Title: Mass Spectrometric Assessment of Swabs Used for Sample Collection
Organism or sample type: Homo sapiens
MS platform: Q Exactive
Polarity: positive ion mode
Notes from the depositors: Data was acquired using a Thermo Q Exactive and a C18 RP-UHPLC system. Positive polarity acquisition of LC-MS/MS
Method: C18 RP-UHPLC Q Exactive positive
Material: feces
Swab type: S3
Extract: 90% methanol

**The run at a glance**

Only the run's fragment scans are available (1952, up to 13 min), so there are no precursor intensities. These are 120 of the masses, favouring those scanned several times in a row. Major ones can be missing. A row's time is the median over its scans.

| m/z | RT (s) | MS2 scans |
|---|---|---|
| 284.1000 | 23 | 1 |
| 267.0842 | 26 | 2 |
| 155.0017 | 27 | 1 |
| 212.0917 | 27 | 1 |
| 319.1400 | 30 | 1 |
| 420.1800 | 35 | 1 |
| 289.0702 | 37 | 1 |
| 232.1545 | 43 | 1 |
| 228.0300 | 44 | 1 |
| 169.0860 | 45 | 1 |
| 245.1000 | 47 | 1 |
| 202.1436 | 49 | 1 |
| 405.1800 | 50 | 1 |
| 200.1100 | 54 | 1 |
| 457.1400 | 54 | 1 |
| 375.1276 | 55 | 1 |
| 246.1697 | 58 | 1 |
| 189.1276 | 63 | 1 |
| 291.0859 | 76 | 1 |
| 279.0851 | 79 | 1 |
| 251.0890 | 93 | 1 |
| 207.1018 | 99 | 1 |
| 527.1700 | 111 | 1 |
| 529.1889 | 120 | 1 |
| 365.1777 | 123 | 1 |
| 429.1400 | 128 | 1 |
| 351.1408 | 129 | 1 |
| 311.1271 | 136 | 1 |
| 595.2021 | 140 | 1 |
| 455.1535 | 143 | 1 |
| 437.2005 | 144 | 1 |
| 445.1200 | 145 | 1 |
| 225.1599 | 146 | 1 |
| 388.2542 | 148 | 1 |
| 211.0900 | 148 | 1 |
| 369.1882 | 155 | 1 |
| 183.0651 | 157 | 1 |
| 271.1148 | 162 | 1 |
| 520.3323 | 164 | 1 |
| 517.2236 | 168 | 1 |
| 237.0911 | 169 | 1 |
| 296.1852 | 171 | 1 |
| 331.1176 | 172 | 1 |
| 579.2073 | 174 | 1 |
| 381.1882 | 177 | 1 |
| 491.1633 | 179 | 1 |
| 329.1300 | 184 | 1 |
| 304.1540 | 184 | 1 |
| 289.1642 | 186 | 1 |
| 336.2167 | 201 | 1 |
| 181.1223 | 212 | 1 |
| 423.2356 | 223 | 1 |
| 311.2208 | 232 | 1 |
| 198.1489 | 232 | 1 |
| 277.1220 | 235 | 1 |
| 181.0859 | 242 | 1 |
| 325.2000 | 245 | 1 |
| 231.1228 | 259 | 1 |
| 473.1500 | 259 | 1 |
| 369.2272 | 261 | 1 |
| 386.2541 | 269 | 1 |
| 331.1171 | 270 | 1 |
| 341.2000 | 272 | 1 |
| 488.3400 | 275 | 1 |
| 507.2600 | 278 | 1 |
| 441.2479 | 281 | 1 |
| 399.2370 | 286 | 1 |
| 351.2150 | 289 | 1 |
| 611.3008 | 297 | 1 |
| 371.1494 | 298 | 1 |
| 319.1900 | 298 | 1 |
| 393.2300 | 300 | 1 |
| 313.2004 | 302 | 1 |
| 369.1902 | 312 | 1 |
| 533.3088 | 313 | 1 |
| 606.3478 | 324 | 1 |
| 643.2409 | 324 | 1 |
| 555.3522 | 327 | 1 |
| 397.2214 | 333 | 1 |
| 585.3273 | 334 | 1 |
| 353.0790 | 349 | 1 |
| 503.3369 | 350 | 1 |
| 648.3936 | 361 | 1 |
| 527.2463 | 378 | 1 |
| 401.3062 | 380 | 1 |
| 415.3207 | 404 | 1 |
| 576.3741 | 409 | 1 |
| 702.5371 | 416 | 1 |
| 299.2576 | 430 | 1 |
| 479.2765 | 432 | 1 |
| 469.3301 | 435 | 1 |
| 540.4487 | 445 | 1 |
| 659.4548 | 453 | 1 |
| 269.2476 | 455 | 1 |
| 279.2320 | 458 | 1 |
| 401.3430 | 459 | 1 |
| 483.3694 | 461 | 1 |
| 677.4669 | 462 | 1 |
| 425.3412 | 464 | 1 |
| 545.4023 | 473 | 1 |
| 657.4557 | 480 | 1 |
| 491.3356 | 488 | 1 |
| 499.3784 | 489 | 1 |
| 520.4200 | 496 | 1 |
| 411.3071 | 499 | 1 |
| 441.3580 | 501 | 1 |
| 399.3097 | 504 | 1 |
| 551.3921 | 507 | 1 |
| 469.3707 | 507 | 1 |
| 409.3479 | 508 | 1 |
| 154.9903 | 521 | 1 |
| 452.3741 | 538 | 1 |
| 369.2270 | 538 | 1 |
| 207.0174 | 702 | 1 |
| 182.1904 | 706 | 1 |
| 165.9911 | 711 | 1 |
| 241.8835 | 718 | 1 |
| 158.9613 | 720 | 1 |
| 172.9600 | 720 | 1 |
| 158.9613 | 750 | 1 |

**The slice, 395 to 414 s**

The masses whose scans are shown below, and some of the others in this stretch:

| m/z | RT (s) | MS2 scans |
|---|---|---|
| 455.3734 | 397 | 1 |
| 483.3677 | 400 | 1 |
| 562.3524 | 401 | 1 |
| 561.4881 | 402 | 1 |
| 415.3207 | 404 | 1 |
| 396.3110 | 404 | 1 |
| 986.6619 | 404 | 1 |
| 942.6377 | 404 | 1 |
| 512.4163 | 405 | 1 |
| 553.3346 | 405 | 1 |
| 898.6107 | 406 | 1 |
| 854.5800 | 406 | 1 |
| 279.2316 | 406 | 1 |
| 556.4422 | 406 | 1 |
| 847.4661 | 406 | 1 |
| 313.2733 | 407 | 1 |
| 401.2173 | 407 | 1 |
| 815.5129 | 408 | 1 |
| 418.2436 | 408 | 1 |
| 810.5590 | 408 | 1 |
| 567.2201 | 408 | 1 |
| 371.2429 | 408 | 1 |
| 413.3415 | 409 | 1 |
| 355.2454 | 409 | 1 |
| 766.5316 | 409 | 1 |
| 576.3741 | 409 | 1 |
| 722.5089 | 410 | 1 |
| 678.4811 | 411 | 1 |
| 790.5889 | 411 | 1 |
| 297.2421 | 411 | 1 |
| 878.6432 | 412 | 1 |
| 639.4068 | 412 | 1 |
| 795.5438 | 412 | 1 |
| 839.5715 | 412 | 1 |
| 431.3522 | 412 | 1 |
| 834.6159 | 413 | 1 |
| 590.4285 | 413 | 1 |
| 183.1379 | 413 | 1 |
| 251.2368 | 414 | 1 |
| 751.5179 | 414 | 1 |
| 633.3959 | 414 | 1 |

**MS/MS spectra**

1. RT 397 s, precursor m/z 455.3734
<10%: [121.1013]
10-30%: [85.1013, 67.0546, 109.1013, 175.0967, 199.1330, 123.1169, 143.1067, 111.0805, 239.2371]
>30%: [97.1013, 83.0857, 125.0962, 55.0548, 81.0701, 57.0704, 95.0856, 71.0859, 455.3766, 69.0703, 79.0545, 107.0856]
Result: Tentative composition C27H51O5+.
Fragment ions: m/z 455.3766 precursor | m/z 239.2371 C16H31O+ | m/z 199.1330 C11H19O3+ | m/z 175.0967 C8H15O4+ | m/z 143.1067 C8H15O2+ | m/z 123.1169 C9H15+ | m/z 111.0805 C7H11O+ | m/z 109.1013 C8H13+ | m/z 107.0856 C8H11+ | m/z 97.1013 C7H13+ | m/z 95.0856 C7H11+ | m/z 85.1013 C6H13+ | m/z 83.0857 C6H11+ | m/z 81.0701 C6H9+ | m/z 79.0545 C6H7+ | m/z 71.0859 C5H11+ | m/z 69.0703 C5H9+ | m/z 67.0546 C5H7+ | m/z 57.0704 C4H9+ | m/z 55.0548 C4H7+

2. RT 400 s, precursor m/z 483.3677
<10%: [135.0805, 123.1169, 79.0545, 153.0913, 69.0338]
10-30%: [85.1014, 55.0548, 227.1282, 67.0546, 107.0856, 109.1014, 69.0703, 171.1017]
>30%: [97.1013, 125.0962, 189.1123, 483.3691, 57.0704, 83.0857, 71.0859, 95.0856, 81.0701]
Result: Best formula C28H50O6 as [M+H]+; not identified further.
Fragment ions: m/z 483.3691 precursor | m/z 227.1282 C12H19O4+ | m/z 189.1123 C9H17O4+ | m/z 171.1017 C9H15O3+ | m/z 153.0913 C9H13O2+ | m/z 135.0805 C9H11O+ | m/z 123.1169 C9H15+ | m/z 109.1014 C8H13+ | m/z 107.0856 C8H11+ | m/z 97.1013 C7H13+ | m/z 95.0856 C7H11+ | m/z 85.1014 C6H13+ | m/z 83.0857 C6H11+ | m/z 81.0701 C6H9+ | m/z 79.0545 C6H7+ | m/z 71.0859 C5H11+ | m/z 69.0703 C5H9+ | m/z 69.0338 C4H5O+ | m/z 67.0546 C5H7+ | m/z 57.0704 C4H9+ | m/z 55.0548 C4H7+

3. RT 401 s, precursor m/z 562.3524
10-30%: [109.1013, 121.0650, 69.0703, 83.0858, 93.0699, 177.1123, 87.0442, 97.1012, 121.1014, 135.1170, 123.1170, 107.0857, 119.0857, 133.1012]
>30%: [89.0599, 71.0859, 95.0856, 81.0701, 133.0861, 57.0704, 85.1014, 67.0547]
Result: Low-mass fragments fit 135.1170 C10H15+, 123.1170 C9H15+, 121.0650 C8H9O+, 119.0857 C9H11+, 109.1013 C8H13+, 107.0857 C8H11+, 97.1012 C7H13+, 95.0856 C7H11+, 93.0699 C7H9+, 89.0599 C4H9O2+, 87.0442 C4H7O2+, 85.1014 C6H13+, 83.0858 C6H11+, 81.0701 C6H9+, 71.0859 C5H11+, 69.0703 C5H9+, 67.0547 C5H7+, 57.0704 C4H9+. Often a marker: 89.0599 (polyethylene glycol unit); isomers are possible.

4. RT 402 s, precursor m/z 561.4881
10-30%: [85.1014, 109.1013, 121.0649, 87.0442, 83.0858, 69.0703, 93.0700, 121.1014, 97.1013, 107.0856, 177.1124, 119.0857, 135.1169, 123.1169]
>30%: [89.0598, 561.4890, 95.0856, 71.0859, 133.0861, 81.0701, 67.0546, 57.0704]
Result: Tentative composition C36H65O4+.
Fragment ions: m/z 561.4890 precursor | m/z 135.1169 C10H15+ | m/z 123.1169 C9H15+ | m/z 121.0649 C8H9O+ | m/z 119.0857 C9H11+ | m/z 109.1013 C8H13+ | m/z 107.0856 C8H11+ | m/z 97.1013 C7H13+ | m/z 95.0856 C7H11+ | m/z 93.0700 C7H9+ | m/z 87.0442 C4H7O2+ | m/z 85.1014 C6H13+ | m/z 83.0858 C6H11+ | m/z 81.0701 C6H9+ | m/z 71.0859 C5H11+ | m/z 69.0703 C5H9+ | m/z 67.0546 C5H7+ | m/z 57.0704 C4H9+

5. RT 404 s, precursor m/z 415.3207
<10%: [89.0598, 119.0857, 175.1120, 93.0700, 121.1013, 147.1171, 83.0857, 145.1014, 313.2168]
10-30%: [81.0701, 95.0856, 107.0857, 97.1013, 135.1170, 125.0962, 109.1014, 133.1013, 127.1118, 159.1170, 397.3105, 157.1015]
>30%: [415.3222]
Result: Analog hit: cholestan-6-oxo-3,5-diol (LMST01010126) | CC(C)CCCC(C)C1CCC2C3CC(=O)C4(O)CC(O)CCC4(C)C3CCC12C | [M+H-H2O]+ | delta +13.9793 | +O -H2. Ion formula C27H43O3+. Likely change: CH2 oxidized to a carbonyl. The formula is firmer than the structure.
Fragment ions: m/z 415.3222 precursor | m/z 397.3105 C27H41O2+ loss of H2O | m/z 175.1120 C12H15O+ | m/z 159.1170 C12H15+ | m/z 157.1015 C12H13+ | m/z 147.1171 C11H15+ | m/z 145.1014 C11H13+ | m/z 135.1170 C10H15+ | m/z 119.0857 C9H11+ | m/z 109.1014 C8H13+ | m/z 107.0857 C8H11+ | m/z 97.1013 C7H13+ | m/z 95.0856 C7H11+ | m/z 93.0700 C7H9+ | m/z 83.0857 C6H11+ | m/z 81.0701 C6H9+

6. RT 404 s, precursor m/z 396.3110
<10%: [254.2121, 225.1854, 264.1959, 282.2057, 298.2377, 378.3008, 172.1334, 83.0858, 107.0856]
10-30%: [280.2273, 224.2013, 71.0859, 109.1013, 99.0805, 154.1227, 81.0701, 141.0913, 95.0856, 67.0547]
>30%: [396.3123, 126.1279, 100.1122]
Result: The ion is C23H42NO4+.
Fragment ions: m/z 396.3123 precursor | m/z 378.3008 C23H40NO3+ loss of H2O | m/z 298.2377 C17H32NO3+ loss of C6H10O | m/z 282.2057 C16H28NO3+ loss of C7H14O | m/z 280.2273 C17H30NO2+ loss of C6H12O2 | m/z 264.1959 C16H26NO2+ loss of C7H16O2 | m/z 254.2121 C15H28NO2+ loss of C8H14O2 | m/z 225.1854 C14H25O2+ loss of C9H17NO2 | m/z 224.2013 C14H26NO+ loss of C9H16O3 | m/z 172.1334 C9H18NO2+ | m/z 154.1227 C9H16NO+ | m/z 141.0913 C8H13O2+ | m/z 126.1279 C8H16N+ | m/z 109.1013 C8H13+ | m/z 107.0856 C8H11+ | m/z 100.1122 C6H14N+ | m/z 99.0805 C6H11O+ | m/z 95.0856 C7H11+ | m/z 83.0858 C6H11+ | m/z 81.0701 C6H9+ | m/z 71.0859 C5H11+ | m/z 67.0547 C5H7+

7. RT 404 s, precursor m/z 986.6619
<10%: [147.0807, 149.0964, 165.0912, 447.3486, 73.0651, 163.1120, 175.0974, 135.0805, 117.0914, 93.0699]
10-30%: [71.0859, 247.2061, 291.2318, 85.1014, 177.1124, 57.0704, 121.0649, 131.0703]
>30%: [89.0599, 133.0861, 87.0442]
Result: Tentatively CCCCCCCCCc1ccc(OCCOCCOCCOCCOCCOCCOCCOCCOCCOCCOCCOCCOCCOCCOCCOCCOCCO)cc1 or a related isomer (C49H92O18, [M+NH4]+).
Fragment ions: m/z 447.3486 C28H47O4+ | m/z 291.2318 C19H31O2+ | m/z 247.2061 C17H27O+ | m/z 177.1124 C8H17O4+ | m/z 175.0974 C8H15O4+ | m/z 165.0912 C10H13O2+ | m/z 163.1120 C11H15O+ | m/z 149.0964 C10H13O+ | m/z 147.0807 C10H11O+ | m/z 131.0703 C6H11O3+ | m/z 121.0649 C8H9O+ | m/z 89.0599 C4H9O2+ | m/z 87.0442 C4H7O2+ | m/z 85.1014 C6H13+ | m/z 73.0651 C4H9O+ | m/z 71.0859 C5H11+ | m/z 57.0704 C4H9+
Ranked candidates for C49H92O18 [M+NH4]+: 0.37 CCCCCCCCCc1ccc(OCCOCCOCCOCCOCCOCCOCCOCCOCCOCCOCCOCCOCCOCCOCCOCCOCCO)cc1 | 0.08 CCCCCCC(C)(C)c1ccc(OCCOCCOCCOCCOCCOCCOCCOCCOCCOCCOCCOCCOCCOCCOCCOCCOCCO)cc1 | 0.07 CCCCCC(C)(CC)c1ccc(OCCOCCOCCOCCOCCOCCOCCOCCOCCOCCOCCOCCOCCOCCOCCOCCOCCO)cc1 | 0.48 not listed

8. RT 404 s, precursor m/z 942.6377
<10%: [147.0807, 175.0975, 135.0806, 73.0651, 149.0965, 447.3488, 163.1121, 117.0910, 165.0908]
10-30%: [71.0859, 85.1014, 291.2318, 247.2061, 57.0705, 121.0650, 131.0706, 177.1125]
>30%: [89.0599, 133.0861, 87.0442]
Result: Tentatively CCCCCCCCCc1ccc(OCCOCCOCCOCCOCCOCCOCCOCCOCCOCCOCCOCCOCCOCCOCCOCCO)cc1 or a related isomer (C47H88O17, [M+NH4]+).
Fragment ions: m/z 291.2318 C19H31O2+ | m/z 247.2061 C17H27O+ | m/z 177.1125 C8H17O4+ | m/z 175.0975 C8H15O4+ | m/z 149.0965 C10H13O+ | m/z 147.0807 C10H11O+ | m/z 135.0806 C9H11O+ | m/z 131.0706 C6H11O3+ | m/z 121.0650 C8H9O+ | m/z 89.0599 C4H9O2+ | m/z 87.0442 C4H7O2+ | m/z 85.1014 C6H13+ | m/z 73.0651 C4H9O+ | m/z 71.0859 C5H11+ | m/z 57.0705 C4H9+
Ranked candidates for C47H88O17 [M+NH4]+: 0.37 CCCCCCCCCc1ccc(OCCOCCOCCOCCOCCOCCOCCOCCOCCOCCOCCOCCOCCOCCOCCOCCO)cc1 | 0.07 CCCCCCC(C)(C)c1ccc(OCCOCCOCCOCCOCCOCCOCCOCCOCCOCCOCCOCCOCCOCCOCCOCCO)cc1 | 0.06 CCCCCC(C)(CC)c1ccc(OCCOCCOCCOCCOCCOCCOCCOCCOCCOCCOCCOCCOCCOCCOCCOCCO)cc1 | 0.06 CCCC(C)(CC(C)C)c1ccc(OCCOCCOCCOCCOCCOCCOCCOCCOCCOCCOCCOCCOCCOCCOCCOCCO)cc1 | 0.44 not listed

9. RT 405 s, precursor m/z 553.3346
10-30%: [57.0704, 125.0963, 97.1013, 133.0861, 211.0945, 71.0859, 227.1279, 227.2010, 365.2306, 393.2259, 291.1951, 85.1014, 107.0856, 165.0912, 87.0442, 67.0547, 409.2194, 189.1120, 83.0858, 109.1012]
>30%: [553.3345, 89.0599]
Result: Tentative composition C28H50NaO9+.
Fragment ions: m/z 553.3345 precursor | m/z 409.2194 C20H34NaO7+ loss of C8H16O2 | m/z 393.2259 C20H34NaO6+ loss of C8H16O3 | m/z 365.2306 C19H34NaO5+ loss of C9H16O4 | m/z 291.1951 C18H27O3+ | m/z 227.2010 C14H27O2+ | m/z 227.1279 C12H19O4+ | m/z 211.0945 C9H16NaO4+ | m/z 189.1120 C9H17O4+ | m/z 165.0912 C10H13O2+ | m/z 109.1012 C8H13+ | m/z 107.0856 C8H11+ | m/z 97.1013 C7H13+ | m/z 89.0599 C4H9O2+ | m/z 87.0442 C4H7O2+ | m/z 85.1014 C6H13+ | m/z 83.0858 C6H11+ | m/z 71.0859 C5H11+ | m/z 67.0547 C5H7+ | m/z 57.0704 C4H9+

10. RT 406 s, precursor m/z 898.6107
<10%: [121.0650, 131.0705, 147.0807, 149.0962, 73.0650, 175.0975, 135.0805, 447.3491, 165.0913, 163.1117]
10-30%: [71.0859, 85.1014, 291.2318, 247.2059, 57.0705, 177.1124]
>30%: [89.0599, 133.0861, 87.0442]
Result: Tentatively CCCCCCCCCc1ccc(OCCOCCOCCOCCOCCOCCOCCOCCOCCOCCOCCOCCOCCOCCOCCO)cc1 or a related isomer (C45H84O16, [M+NH4]+).
Fragment ions: m/z 447.3491 C28H47O4+ | m/z 291.2318 C19H31O2+ | m/z 247.2059 C17H27O+ | m/z 177.1124 C8H17O4+ | m/z 175.0975 C8H15O4+ | m/z 149.0962 C10H13O+ | m/z 147.0807 C10H11O+ | m/z 135.0805 C9H11O+ | m/z 131.0705 C6H11O3+ | m/z 121.0650 C8H9O+ | m/z 89.0599 C4H9O2+ | m/z 87.0442 C4H7O2+ | m/z 85.1014 C6H13+ | m/z 73.0650 C4H9O+ | m/z 71.0859 C5H11+ | m/z 57.0705 C4H9+
Ranked candidates for C45H84O16 [M+NH4]+: 0.39 CCCCCCCCCc1ccc(OCCOCCOCCOCCOCCOCCOCCOCCOCCOCCOCCOCCOCCOCCOCCO)cc1 | 0.04 CCC(C)CCC(CC)c1ccc(OCCOCCOCCOCCOCCOCCOCCOCCOCCOCCOCCOCCOCCOCCOCCO)cc1 | 0.57 not listed

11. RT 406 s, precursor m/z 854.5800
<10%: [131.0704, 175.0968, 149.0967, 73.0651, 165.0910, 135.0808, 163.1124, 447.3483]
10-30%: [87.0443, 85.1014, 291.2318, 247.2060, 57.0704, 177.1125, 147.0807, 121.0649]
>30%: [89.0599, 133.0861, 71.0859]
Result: Tentatively CCCCCCCCCc1ccc(OCCOCCOCCOCCOCCOCCOCCOCCOCCOCCOCCOCCOCCOCCO)cc1 or a related isomer (C43H80O15, [M+NH4]+).
Fragment ions: m/z 291.2318 C19H31O2+ | m/z 247.2060 C17H27O+ | m/z 177.1125 C8H17O4+ | m/z 175.0968 C8H15O4+ | m/z 149.0967 C10H13O+ | m/z 147.0807 C10H11O+ | m/z 131.0704 C6H11O3+ | m/z 121.0649 C8H9O+ | m/z 89.0599 C4H9O2+ | m/z 87.0443 C4H7O2+ | m/z 85.1014 C6H13+ | m/z 73.0651 C4H9O+ | m/z 71.0859 C5H11+ | m/z 57.0704 C4H9+
Ranked candidates for C43H80O15 [M+NH4]+: 0.33 CCCCCCCCCc1ccc(OCCOCCOCCOCCOCCOCCOCCOCCOCCOCCOCCOCCOCCOCCO)cc1 | 0.06 CCC(C)CCC(CC)c1ccc(OCCOCCOCCOCCOCCOCCOCCOCCOCCOCCOCCOCCOCCOCCO)cc1 | 0.04 CCCCCCC(C)(C)c1ccc(OCCOCCOCCOCCOCCOCCOCCOCCOCCOCCOCCOCCOCCOCCO)cc1 | 0.57 not listed

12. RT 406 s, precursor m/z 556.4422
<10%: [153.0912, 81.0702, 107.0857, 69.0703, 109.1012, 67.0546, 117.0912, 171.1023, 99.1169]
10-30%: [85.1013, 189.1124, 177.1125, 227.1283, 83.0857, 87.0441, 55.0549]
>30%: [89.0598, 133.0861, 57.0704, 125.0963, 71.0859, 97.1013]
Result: Tentatively Octaethylene glycol monododecyl ether, CCCCCCCCCCCCOCCOCCOCCOCCOCCOCCOCCOCCO or a related isomer (C28H58O9, [M+NH4]+).
Fragment ions: m/z 227.1283 C12H19O4+ | m/z 189.1124 C9H17O4+ | m/z 177.1125 C8H17O4+ | m/z 171.1023 C9H15O3+ | m/z 153.0912 C9H13O2+ | m/z 117.0912 C6H13O2+ | m/z 109.1012 C8H13+ | m/z 107.0857 C8H11+ | m/z 99.1169 C7H15+ | m/z 97.1013 C7H13+ | m/z 89.0598 C4H9O2+ | m/z 87.0441 C4H7O2+ | m/z 85.1013 C6H13+ | m/z 83.0857 C6H11+ | m/z 81.0702 C6H9+ | m/z 71.0859 C5H11+ | m/z 69.0703 C5H9+ | m/z 67.0546 C5H7+ | m/z 57.0704 C4H9+ | m/z 55.0549 C4H7+
Ranked candidates for C28H58O9 [M+NH4]+: 0.27 Octaethylene glycol monododecyl ether, CCCCCCCCCCCCOCCOCCOCCOCCOCCOCCOCCOCCO | 0.73 not listed

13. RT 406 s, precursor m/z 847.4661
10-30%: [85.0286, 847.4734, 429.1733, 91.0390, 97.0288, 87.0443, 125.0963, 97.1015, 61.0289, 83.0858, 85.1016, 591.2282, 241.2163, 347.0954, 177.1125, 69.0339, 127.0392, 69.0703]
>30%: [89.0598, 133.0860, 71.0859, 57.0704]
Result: Low-mass fragments fit 127.0392 C6H7O3+, 97.1015 C7H13+, 97.0288 C5H5O2+, 91.0390 C3H7O3+, 89.0598 C4H9O2+, 87.0443 C4H7O2+, 85.1016 C6H13+, 85.0286 C4H5O2+, 83.0858 C6H11+, 71.0859 C5H11+, 69.0703 C5H9+, 69.0339 C4H5O+, 61.0289 C2H5O2+, 57.0704 C4H9+. Often a marker: 89.0598 (polyethylene glycol unit); isomers are possible.

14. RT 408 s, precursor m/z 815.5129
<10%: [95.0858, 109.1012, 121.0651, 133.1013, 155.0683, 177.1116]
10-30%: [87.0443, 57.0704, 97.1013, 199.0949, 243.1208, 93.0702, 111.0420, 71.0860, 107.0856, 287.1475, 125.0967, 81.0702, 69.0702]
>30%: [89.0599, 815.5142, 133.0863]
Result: Tentatively CCCCCCCCCc1ccc(OCCOCCOCCOCCOCCOCCOCCOCCOCCOCCOCCOCCOCCO)cc1 (C41H76O14, [M+Na]+).
Fragment ions: m/z 815.5142 precursor | m/z 287.1475 C12H24NaO6+ | m/z 243.1208 C10H20NaO5+ | m/z 199.0949 C8H16NaO4+ | m/z 177.1116 C8H17O4+ | m/z 155.0683 C6H12NaO3+ | m/z 121.0651 C8H9O+ | m/z 111.0420 C4H8NaO2+ | m/z 109.1012 C8H13+ | m/z 107.0856 C8H11+ | m/z 97.1013 C7H13+ | m/z 95.0858 C7H11+ | m/z 93.0702 C7H9+ | m/z 89.0599 C4H9O2+ | m/z 87.0443 C4H7O2+ | m/z 81.0702 C6H9+ | m/z 71.0860 C5H11+ | m/z 69.0702 C5H9+ | m/z 57.0704 C4H9+
Ranked candidates for C41H76O14 [M+Na]+: 0.50 CCCCCCCCCc1ccc(OCCOCCOCCOCCOCCOCCOCCOCCOCCOCCOCCOCCOCCO)cc1 | 0.50 not listed

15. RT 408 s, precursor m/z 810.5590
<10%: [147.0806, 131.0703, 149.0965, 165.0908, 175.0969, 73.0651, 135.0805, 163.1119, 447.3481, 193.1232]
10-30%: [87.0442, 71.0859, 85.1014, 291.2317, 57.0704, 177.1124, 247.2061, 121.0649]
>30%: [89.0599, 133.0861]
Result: Comes out with scan 14, and the two masses fit one molecule, C41H76O14, as [M+Na]+ there and [M+NH4]+ here. Tentatively CCCCCCCCCc1ccc(OCCOCCOCCOCCOCCOCCOCCOCCOCCOCCOCCOCCOCCO)cc1 or a related isomer (C41H76O14, [M+NH4]+).
Fragment ions: m/z 291.2317 C19H31O2+ | m/z 247.2061 C17H27O+ | m/z 177.1124 C8H17O4+ | m/z 175.0969 C8H15O4+ | m/z 165.0908 C10H13O2+ | m/z 149.0965 C10H13O+ | m/z 147.0806 C10H11O+ | m/z 135.0805 C9H11O+ | m/z 131.0703 C6H11O3+ | m/z 121.0649 C8H9O+ | m/z 89.0599 C4H9O2+ | m/z 87.0442 C4H7O2+ | m/z 85.1014 C6H13+ | m/z 73.0651 C4H9O+ | m/z 71.0859 C5H11+ | m/z 57.0704 C4H9+
Ranked candidates for C41H76O14 [M+NH4]+: 0.23 CCCCCCCCCc1ccc(OCCOCCOCCOCCOCCOCCOCCOCCOCCOCCOCCOCCOCCO)cc1 | 0.05 CCCCCCC(C)(C)c1ccc(OCCOCCOCCOCCOCCOCCOCCOCCOCCOCCOCCOCCOCCO)cc1 | 0.05 CCC(C)CCC(CC)c1ccc(OCCOCCOCCOCCOCCOCCOCCOCCOCCOCCOCCOCCOCCO)cc1 | 0.03 CCCCCC(C)(CC)c1ccc(OCCOCCOCCOCCOCCOCCOCCOCCOCCOCCOCCOCCOCCO)cc1 | 0.64 not listed

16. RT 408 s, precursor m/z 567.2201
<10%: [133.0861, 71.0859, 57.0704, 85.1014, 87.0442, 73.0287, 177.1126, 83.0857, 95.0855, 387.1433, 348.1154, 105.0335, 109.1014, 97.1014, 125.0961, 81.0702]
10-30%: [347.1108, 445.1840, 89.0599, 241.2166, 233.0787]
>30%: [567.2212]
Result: Likely formula C29H36O10 ([M+Na]+, ion C29H36NaO10+).
Fragment ions: m/z 567.2212 precursor | m/z 445.1840 C22H30NaO8+ loss of C7H6O2 | m/z 347.1108 C16H20NaO7+ | m/z 241.2166 C15H29O2+ | m/z 233.0787 C11H14NaO4+ | m/z 177.1126 C8H17O4+ | m/z 109.1014 C8H13+ | m/z 105.0335 C7H5O+ | m/z 97.1014 C7H13+ | m/z 95.0855 C7H11+ | m/z 89.0599 C4H9O2+ | m/z 87.0442 C4H7O2+ | m/z 85.1014 C6H13+ | m/z 83.0857 C6H11+ | m/z 81.0702 C6H9+ | m/z 73.0287 C3H5O2+ | m/z 71.0859 C5H11+ | m/z 57.0704 C4H9+
Ranked candidates for C29H36O10 [M+Na]+: 0.23 10-Deacetylbaccatin III, CC(=O)OC12COC1CC(O)C1(C)C(=O)C(O)C3=C(C)C(O)CC(O)(C(OC(=O)c4ccccc4)C21)C3(C)C | 0.07 C=C(C)C12OC3(C)OC1C1C(O)C(C)(O)C(O)C4(O)C(O)C(C)=CC4C1(O3)C(C)C2OC(=O)c1ccccc1 | 0.70 not listed

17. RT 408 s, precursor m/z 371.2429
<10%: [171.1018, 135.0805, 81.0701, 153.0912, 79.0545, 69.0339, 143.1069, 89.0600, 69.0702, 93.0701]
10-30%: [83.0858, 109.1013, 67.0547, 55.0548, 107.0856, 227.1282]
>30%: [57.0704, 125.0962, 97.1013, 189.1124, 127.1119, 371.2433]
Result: Tentative composition C20H35O6+.
Fragment ions: m/z 371.2433 precursor | m/z 227.1282 C12H19O4+ loss of C8H16O2 | m/z 189.1124 C9H17O4+ loss of C11H18O2 | m/z 171.1018 C9H15O3+ | m/z 153.0912 C9H13O2+ | m/z 143.1069 C8H15O2+ | m/z 135.0805 C9H11O+ | m/z 127.1119 C8H15O+ | m/z 109.1013 C8H13+ | m/z 107.0856 C8H11+ | m/z 97.1013 C7H13+ | m/z 89.0600 C4H9O2+ | m/z 83.0858 C6H11+ | m/z 81.0701 C6H9+ | m/z 79.0545 C6H7+ | m/z 69.0702 C5H9+ | m/z 69.0339 C4H5O+ | m/z 67.0547 C5H7+ | m/z 57.0704 C4H9+ | m/z 55.0548 C4H7+

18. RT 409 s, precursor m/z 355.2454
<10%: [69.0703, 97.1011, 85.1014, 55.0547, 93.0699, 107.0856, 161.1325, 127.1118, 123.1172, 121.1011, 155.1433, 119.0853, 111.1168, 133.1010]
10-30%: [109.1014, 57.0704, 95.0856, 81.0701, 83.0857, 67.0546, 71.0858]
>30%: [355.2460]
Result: Tentative composition C18H36NaO5+.
Fragment ions: m/z 355.2460 precursor | m/z 161.1325 C12H17+ | m/z 155.1433 C10H19O+ | m/z 127.1118 C8H15O+ | m/z 123.1172 C9H15+ | m/z 119.0853 C9H11+ | m/z 111.1168 C8H15+ | m/z 109.1014 C8H13+ | m/z 107.0856 C8H11+ | m/z 97.1011 C7H13+ | m/z 95.0856 C7H11+ | m/z 93.0699 C7H9+ | m/z 85.1014 C6H13+ | m/z 83.0857 C6H11+ | m/z 81.0701 C6H9+ | m/z 71.0858 C5H11+ | m/z 69.0703 C5H9+ | m/z 67.0546 C5H7+ | m/z 57.0704 C4H9+ | m/z 55.0547 C4H7+

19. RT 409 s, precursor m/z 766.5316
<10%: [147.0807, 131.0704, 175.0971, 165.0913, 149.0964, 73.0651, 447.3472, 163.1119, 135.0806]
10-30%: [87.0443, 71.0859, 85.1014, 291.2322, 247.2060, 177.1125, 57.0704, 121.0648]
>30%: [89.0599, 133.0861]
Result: Tentatively CCCCCCCCCc1ccc(OCCOCCOCCOCCOCCOCCOCCOCCOCCOCCOCCOCCO)cc1 or a related isomer (C39H72O13, [M+NH4]+).
Fragment ions: m/z 291.2322 C19H31O2+ | m/z 247.2060 C17H27O+ | m/z 177.1125 C8H17O4+ | m/z 175.0971 C8H15O4+ | m/z 165.0913 C10H13O2+ | m/z 149.0964 C10H13O+ | m/z 147.0807 C10H11O+ | m/z 131.0704 C6H11O3+ | m/z 121.0648 C8H9O+ | m/z 89.0599 C4H9O2+ | m/z 87.0443 C4H7O2+ | m/z 85.1014 C6H13+ | m/z 71.0859 C5H11+ | m/z 57.0704 C4H9+
Ranked candidates for C39H72O13 [M+NH4]+: 0.33 CCCCCCCCCc1ccc(OCCOCCOCCOCCOCCOCCOCCOCCOCCOCCOCCOCCO)cc1 | 0.04 CCCCCCC(C)(C)c1ccc(OCCOCCOCCOCCOCCOCCOCCOCCOCCOCCOCCOCCO)cc1 | 0.63 not listed

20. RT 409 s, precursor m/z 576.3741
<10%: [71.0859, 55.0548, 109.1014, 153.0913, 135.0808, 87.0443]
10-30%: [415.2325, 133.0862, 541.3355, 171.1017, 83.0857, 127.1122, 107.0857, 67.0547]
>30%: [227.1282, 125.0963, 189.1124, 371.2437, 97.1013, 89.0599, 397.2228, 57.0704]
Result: Tentative composition C29H54NO10+.
Fragment ions: m/z 541.3355 C29H49O9+ loss of H2O + NH3 | m/z 415.2325 C21H35O8+ loss of C8H19NO2 | m/z 371.2437 C20H35O6+ | m/z 227.1282 C12H19O4+ | m/z 189.1124 C9H17O4+ | m/z 171.1017 C9H15O3+ | m/z 153.0913 C9H13O2+ | m/z 135.0808 C9H11O+ | m/z 127.1122 C8H15O+ | m/z 109.1014 C8H13+ | m/z 107.0857 C8H11+ | m/z 97.1013 C7H13+ | m/z 89.0599 C4H9O2+ | m/z 87.0443 C4H7O2+ | m/z 83.0857 C6H11+ | m/z 71.0859 C5H11+ | m/z 67.0547 C5H7+ | m/z 57.0704 C4H9+ | m/z 55.0548 C4H7+

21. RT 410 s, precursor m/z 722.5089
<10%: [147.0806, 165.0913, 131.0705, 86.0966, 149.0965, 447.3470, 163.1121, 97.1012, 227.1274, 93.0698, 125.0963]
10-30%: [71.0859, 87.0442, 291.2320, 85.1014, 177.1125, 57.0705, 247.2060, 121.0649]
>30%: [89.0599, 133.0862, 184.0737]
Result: Low-mass fragments fit 131.0705 C6H11O3+, 121.0649 C8H9O+, 89.0599 C4H9O2+, 87.0442 C4H7O2+, 86.0966 C5H12N+, 85.1014 C6H13+, 71.0859 C5H11+, 57.0705 C4H9+. Often a marker: 89.0599 (polyethylene glycol unit); isomers are possible.

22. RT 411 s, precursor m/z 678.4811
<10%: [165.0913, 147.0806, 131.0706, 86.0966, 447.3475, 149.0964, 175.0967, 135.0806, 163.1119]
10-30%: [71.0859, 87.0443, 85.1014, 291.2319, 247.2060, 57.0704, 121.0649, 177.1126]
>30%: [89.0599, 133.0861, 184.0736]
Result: Low-mass fragments fit 131.0706 C6H11O3+, 121.0649 C8H9O+, 89.0599 C4H9O2+, 87.0443 C4H7O2+, 85.1014 C6H13+, 71.0859 C5H11+, 57.0704 C4H9+. Often a marker: 89.0599 (polyethylene glycol unit); isomers are possible.

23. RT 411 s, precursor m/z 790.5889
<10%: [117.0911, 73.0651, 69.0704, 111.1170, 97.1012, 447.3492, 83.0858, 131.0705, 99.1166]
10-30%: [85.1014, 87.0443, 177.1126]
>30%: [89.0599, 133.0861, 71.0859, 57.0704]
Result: Likely formula C39H80O14 ([M+NH4]+, ion C39H84NO14+).
Fragment ions: m/z 177.1126 C8H17O4+ | m/z 131.0705 C6H11O3+ | m/z 117.0911 C6H13O2+ | m/z 111.1170 C8H15+ | m/z 97.1012 C7H13+ | m/z 89.0599 C4H9O2+ | m/z 87.0443 C4H7O2+ | m/z 85.1014 C6H13+ | m/z 83.0858 C6H11+ | m/z 73.0651 C4H9O+ | m/z 71.0859 C5H11+ | m/z 69.0704 C5H9+ | m/z 57.0704 C4H9+
Ranked candidates for C39H80O14 [M+NH4]+: 0.26 CCCCCCCCCCCCCOCCOCCOCCOCCOCCOCCOCCOCCOCCOCCOCCOCCOCCO | 0.05 CC(C)CCCCCCCCCCOCCOCCOCCOCCOCCOCCOCCOCCOCCOCCOCCOCCOCCO | 0.69 not listed

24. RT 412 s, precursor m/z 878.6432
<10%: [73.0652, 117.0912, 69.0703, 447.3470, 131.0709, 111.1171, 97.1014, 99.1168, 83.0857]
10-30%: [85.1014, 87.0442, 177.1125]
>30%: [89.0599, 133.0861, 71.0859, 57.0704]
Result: Tentatively CCCCCCCCCCCCCOCCOCCOCCOCCOCCOCCOCCOCCOCCOCCOCCOCCOCCOCCOCCO or a related isomer (C43H88O16, [M+NH4]+).
Fragment ions: m/z 447.3470 C28H47O4+ | m/z 177.1125 C8H17O4+ | m/z 131.0709 C6H11O3+ | m/z 117.0912 C6H13O2+ | m/z 111.1171 C8H15+ | m/z 89.0599 C4H9O2+ | m/z 87.0442 C4H7O2+ | m/z 85.1014 C6H13+ | m/z 73.0652 C4H9O+ | m/z 71.0859 C5H11+ | m/z 69.0703 C5H9+ | m/z 57.0704 C4H9+
Ranked candidates for C43H88O16 [M+NH4]+: 0.28 CCCCCCCCCCCCCOCCOCCOCCOCCOCCOCCOCCOCCOCCOCCOCCOCCOCCOCCOCCO | 0.07 CC(C)CCCCCCCCCCOCCOCCOCCOCCOCCOCCOCCOCCOCCOCCOCCOCCOCCOCCOCCO | 0.65 not listed

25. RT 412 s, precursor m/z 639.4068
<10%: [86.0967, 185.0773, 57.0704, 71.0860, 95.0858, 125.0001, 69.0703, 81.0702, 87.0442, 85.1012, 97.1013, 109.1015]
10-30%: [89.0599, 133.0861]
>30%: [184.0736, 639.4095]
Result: Low-mass fragments fit 89.0599 C4H9O2+, 86.0967 C5H12N+, 57.0704 C4H9+. Often a marker: 89.0599 (polyethylene glycol unit); isomers are possible.

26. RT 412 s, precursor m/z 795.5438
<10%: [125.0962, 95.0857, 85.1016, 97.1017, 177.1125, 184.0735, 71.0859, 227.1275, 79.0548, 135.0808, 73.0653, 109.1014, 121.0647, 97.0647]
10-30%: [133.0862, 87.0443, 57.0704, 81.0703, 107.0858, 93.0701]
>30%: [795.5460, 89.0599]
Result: Appears at about the same time as scan 23, and the two masses fit one molecule, C39H80O14, as [M+NH4]+ there and [M+Na]+ here. So this ion is probably C39H80NaO14+.
Fragment ions: m/z 795.5460 precursor | m/z 227.1275 C12H19O4+ | m/z 177.1125 C8H17O4+ | m/z 135.0808 C9H11O+ | m/z 121.0647 C8H9O+ | m/z 109.1014 C8H13+ | m/z 107.0858 C8H11+ | m/z 97.1017 C7H13+ | m/z 97.0647 C6H9O+ | m/z 95.0857 C7H11+ | m/z 93.0701 C7H9+ | m/z 89.0599 C4H9O2+ | m/z 87.0443 C4H7O2+ | m/z 85.1016 C6H13+ | m/z 81.0703 C6H9+ | m/z 79.0548 C6H7+ | m/z 73.0653 C4H9O+ | m/z 71.0859 C5H11+ | m/z 57.0704 C4H9+

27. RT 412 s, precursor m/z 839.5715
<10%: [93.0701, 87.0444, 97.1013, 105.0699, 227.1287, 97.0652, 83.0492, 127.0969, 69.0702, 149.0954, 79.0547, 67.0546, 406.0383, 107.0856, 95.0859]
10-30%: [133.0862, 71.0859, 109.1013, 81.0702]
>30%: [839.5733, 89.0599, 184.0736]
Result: Low-mass fragments fit 109.1013 C8H13+, 107.0856 C8H11+, 105.0699 C8H9+, 97.1013 C7H13+, 97.0652 C6H9O+, 95.0859 C7H11+, 93.0701 C7H9+, 89.0599 C4H9O2+, 87.0444 C4H7O2+, 83.0492 C5H7O+, 81.0702 C6H9+, 79.0547 C6H7+, 71.0859 C5H11+, 69.0702 C5H9+, 67.0546 C5H7+. Often a marker: 89.0599 (polyethylene glycol unit); isomers are possible.

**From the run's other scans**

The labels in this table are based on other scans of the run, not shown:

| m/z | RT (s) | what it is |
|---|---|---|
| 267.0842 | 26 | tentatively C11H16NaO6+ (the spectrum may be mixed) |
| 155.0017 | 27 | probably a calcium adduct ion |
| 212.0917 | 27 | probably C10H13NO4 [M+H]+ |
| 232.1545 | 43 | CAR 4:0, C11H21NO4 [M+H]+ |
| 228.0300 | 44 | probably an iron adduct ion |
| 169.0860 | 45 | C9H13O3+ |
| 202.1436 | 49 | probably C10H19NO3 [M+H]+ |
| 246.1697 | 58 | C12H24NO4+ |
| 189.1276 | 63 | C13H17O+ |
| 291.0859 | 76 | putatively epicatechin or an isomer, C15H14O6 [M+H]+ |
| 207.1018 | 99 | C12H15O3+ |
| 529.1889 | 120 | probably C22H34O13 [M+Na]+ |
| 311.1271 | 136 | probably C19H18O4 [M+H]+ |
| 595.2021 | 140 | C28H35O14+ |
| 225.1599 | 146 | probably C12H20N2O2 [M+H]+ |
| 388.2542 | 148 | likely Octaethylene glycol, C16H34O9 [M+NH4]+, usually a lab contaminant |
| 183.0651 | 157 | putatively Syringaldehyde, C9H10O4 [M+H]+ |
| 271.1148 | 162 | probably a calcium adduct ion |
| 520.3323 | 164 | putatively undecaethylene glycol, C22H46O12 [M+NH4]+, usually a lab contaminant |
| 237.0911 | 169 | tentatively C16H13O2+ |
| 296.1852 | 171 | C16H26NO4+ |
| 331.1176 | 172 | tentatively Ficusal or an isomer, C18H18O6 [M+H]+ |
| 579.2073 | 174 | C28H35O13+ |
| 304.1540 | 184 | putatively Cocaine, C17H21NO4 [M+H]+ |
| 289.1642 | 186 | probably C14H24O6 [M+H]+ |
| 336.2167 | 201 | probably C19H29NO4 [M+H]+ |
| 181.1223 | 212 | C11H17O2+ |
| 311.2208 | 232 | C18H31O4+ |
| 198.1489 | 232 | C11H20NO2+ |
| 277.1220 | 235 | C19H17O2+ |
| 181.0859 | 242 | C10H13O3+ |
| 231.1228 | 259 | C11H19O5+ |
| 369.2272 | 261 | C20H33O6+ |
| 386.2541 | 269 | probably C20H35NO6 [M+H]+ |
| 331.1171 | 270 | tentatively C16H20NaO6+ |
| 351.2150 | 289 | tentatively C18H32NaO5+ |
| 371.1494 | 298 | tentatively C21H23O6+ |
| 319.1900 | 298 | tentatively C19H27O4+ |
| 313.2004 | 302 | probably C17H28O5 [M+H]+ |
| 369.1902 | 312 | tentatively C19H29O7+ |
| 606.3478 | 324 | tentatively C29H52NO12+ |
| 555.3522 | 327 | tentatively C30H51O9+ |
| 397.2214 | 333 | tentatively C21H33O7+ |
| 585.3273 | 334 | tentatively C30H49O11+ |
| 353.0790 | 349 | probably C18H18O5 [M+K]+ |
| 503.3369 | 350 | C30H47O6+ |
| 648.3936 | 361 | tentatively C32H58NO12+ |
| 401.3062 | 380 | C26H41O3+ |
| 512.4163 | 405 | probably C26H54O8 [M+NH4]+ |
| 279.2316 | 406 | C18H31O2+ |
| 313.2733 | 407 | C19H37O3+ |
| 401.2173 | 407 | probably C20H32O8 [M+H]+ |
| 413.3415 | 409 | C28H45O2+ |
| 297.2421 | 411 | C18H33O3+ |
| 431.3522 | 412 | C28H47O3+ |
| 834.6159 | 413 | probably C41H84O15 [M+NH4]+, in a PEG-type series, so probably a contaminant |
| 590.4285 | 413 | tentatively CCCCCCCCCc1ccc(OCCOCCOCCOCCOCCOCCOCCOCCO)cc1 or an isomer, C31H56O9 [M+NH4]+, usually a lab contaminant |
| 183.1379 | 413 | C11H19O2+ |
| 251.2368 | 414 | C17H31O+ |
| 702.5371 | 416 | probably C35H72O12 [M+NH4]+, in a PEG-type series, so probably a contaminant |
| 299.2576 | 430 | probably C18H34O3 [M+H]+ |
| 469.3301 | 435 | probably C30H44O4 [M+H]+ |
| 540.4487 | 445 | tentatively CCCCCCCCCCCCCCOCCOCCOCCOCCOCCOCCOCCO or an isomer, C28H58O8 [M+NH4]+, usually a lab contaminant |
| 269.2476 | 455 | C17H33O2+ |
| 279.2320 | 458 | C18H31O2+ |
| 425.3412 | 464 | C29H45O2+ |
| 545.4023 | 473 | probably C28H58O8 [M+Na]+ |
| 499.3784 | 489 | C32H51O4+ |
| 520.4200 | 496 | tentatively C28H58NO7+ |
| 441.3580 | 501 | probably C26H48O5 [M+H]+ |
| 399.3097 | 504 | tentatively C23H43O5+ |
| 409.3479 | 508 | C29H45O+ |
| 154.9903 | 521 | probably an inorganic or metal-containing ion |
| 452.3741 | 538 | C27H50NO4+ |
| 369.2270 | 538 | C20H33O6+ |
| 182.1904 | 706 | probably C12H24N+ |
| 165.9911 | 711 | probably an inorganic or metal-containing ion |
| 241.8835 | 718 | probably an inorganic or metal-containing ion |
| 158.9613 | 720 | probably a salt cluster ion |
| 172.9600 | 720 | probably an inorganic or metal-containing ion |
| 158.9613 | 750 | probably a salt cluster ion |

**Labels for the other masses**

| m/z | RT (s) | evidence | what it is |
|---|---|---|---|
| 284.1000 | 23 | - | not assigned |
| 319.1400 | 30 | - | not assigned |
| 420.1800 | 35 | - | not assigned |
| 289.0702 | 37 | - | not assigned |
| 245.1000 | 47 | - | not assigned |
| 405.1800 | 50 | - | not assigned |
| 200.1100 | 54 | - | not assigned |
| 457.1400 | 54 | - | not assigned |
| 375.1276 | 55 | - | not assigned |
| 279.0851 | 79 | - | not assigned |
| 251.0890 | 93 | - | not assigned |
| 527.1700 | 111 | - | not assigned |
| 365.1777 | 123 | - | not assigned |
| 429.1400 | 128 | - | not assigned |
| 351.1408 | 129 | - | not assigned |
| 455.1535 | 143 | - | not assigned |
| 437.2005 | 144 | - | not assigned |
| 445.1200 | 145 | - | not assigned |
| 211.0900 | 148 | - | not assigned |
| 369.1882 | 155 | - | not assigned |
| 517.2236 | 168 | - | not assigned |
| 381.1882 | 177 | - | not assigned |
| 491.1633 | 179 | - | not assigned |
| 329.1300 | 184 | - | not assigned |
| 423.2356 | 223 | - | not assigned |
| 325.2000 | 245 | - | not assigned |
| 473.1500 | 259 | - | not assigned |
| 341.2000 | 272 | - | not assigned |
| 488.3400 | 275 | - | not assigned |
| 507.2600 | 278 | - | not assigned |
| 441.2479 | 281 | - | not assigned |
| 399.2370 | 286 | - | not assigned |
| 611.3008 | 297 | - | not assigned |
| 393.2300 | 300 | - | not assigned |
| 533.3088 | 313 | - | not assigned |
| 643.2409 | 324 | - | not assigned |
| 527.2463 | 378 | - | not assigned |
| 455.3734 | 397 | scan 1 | tentatively C27H51O5+ |
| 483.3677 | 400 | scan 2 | probably C28H50O6 [M+H]+ |
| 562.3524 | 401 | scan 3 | not assigned |
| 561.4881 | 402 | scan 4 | tentatively C36H65O4+ |
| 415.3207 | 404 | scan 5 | C27H43O3+ |
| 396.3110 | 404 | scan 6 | C23H42NO4+ |
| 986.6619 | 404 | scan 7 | tentatively CCCCCCCCCc1ccc(OCCOCCOCCOCCOCCOCCOCCOCCOCCOCCOCCOCCOCCOCCOCCOCCOCCO)cc1 or an isomer, C49H92O18 [M+NH4]+, usually a lab contaminant |
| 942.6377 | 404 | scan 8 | tentatively CCCCCCCCCc1ccc(OCCOCCOCCOCCOCCOCCOCCOCCOCCOCCOCCOCCOCCOCCOCCOCCO)cc1 or an isomer, C47H88O17 [M+NH4]+, usually a lab contaminant |
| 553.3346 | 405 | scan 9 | tentatively C28H50NaO9+ |
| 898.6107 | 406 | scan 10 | tentatively CCCCCCCCCc1ccc(OCCOCCOCCOCCOCCOCCOCCOCCOCCOCCOCCOCCOCCOCCOCCO)cc1 or an isomer, C45H84O16 [M+NH4]+, usually a lab contaminant |
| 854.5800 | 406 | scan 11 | tentatively CCCCCCCCCc1ccc(OCCOCCOCCOCCOCCOCCOCCOCCOCCOCCOCCOCCOCCOCCO)cc1 or an isomer, C43H80O15 [M+NH4]+, usually a lab contaminant |
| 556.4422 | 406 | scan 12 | tentatively Octaethylene glycol monododecyl ether or an isomer, C28H58O9 [M+NH4]+, usually a lab contaminant |
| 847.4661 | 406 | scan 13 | not assigned |
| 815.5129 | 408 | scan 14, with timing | probably [M+Na]+ of the molecule that gives 810.5590 (C41H76O14), usually a lab contaminant |
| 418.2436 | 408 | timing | probably [M+NH4]+ of the molecule that gives 401.2173 (C20H32O8) |
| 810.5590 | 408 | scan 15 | tentatively CCCCCCCCCc1ccc(OCCOCCOCCOCCOCCOCCOCCOCCOCCOCCOCCOCCOCCO)cc1 or an isomer, C41H76O14 [M+NH4]+, usually a lab contaminant |
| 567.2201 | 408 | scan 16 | probably C29H36O10 [M+Na]+ |
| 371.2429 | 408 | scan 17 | tentatively C20H35O6+ |
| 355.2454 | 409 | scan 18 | tentatively C18H36NaO5+ |
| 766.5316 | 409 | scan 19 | tentatively CCCCCCCCCc1ccc(OCCOCCOCCOCCOCCOCCOCCOCCOCCOCCOCCOCCO)cc1 or an isomer, C39H72O13 [M+NH4]+, usually a lab contaminant |
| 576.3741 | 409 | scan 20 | tentatively C29H54NO10+ |
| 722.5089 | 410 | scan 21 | not assigned |
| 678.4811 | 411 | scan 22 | not assigned |
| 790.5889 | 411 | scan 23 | probably C39H80O14 [M+NH4]+, in a PEG-type series, so probably a contaminant |
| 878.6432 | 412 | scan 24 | tentatively CCCCCCCCCCCCCOCCOCCOCCOCCOCCOCCOCCOCCOCCOCCOCCOCCOCCOCCOCCO or an isomer, C43H88O16 [M+NH4]+, usually a lab contaminant |
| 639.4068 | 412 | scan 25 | not assigned |
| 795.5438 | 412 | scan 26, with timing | probably [M+Na]+ of the molecule that gives 790.5889 (C39H80O14), in a PEG-type series, so probably a contaminant |
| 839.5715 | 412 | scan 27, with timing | probably [M+Na]+ of the molecule that gives 834.6159 (C41H84O15), in a PEG-type series, so probably a contaminant |
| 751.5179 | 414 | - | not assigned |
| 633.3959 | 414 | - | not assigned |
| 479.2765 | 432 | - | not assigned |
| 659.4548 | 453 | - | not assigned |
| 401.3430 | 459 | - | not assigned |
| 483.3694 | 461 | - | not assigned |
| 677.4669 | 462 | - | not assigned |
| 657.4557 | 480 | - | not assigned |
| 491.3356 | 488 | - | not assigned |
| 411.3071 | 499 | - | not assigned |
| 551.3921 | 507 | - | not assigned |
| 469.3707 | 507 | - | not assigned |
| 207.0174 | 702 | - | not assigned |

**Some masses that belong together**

- At 407 s, 2 masses probably come from one molecule, C20H32O8: 401.2173 [M+H]+ and 418.2436 [M+NH4]+.
- At 408 s, 2 masses probably come from one molecule, tentatively CCCCCCCCCc1ccc(OCCOCCOCCOCCOCCOCCOCCOCCOCCOCCOCCOCCOCCO)cc1 or an isomer (C41H76O14), usually a lab contaminant: 810.5590 [M+NH4]+ and 815.5129 [M+Na]+.
- At 411 s, 2 masses probably come from one molecule, C39H80O14, in a PEG-type series, so probably a contaminant: 790.5889 [M+NH4]+ and 795.5438 [M+Na]+.
- At 413 s, 2 masses probably come from one molecule, C41H84O15, in a PEG-type series, so probably a contaminant: 834.6159 [M+NH4]+ and 839.5715 [M+Na]+.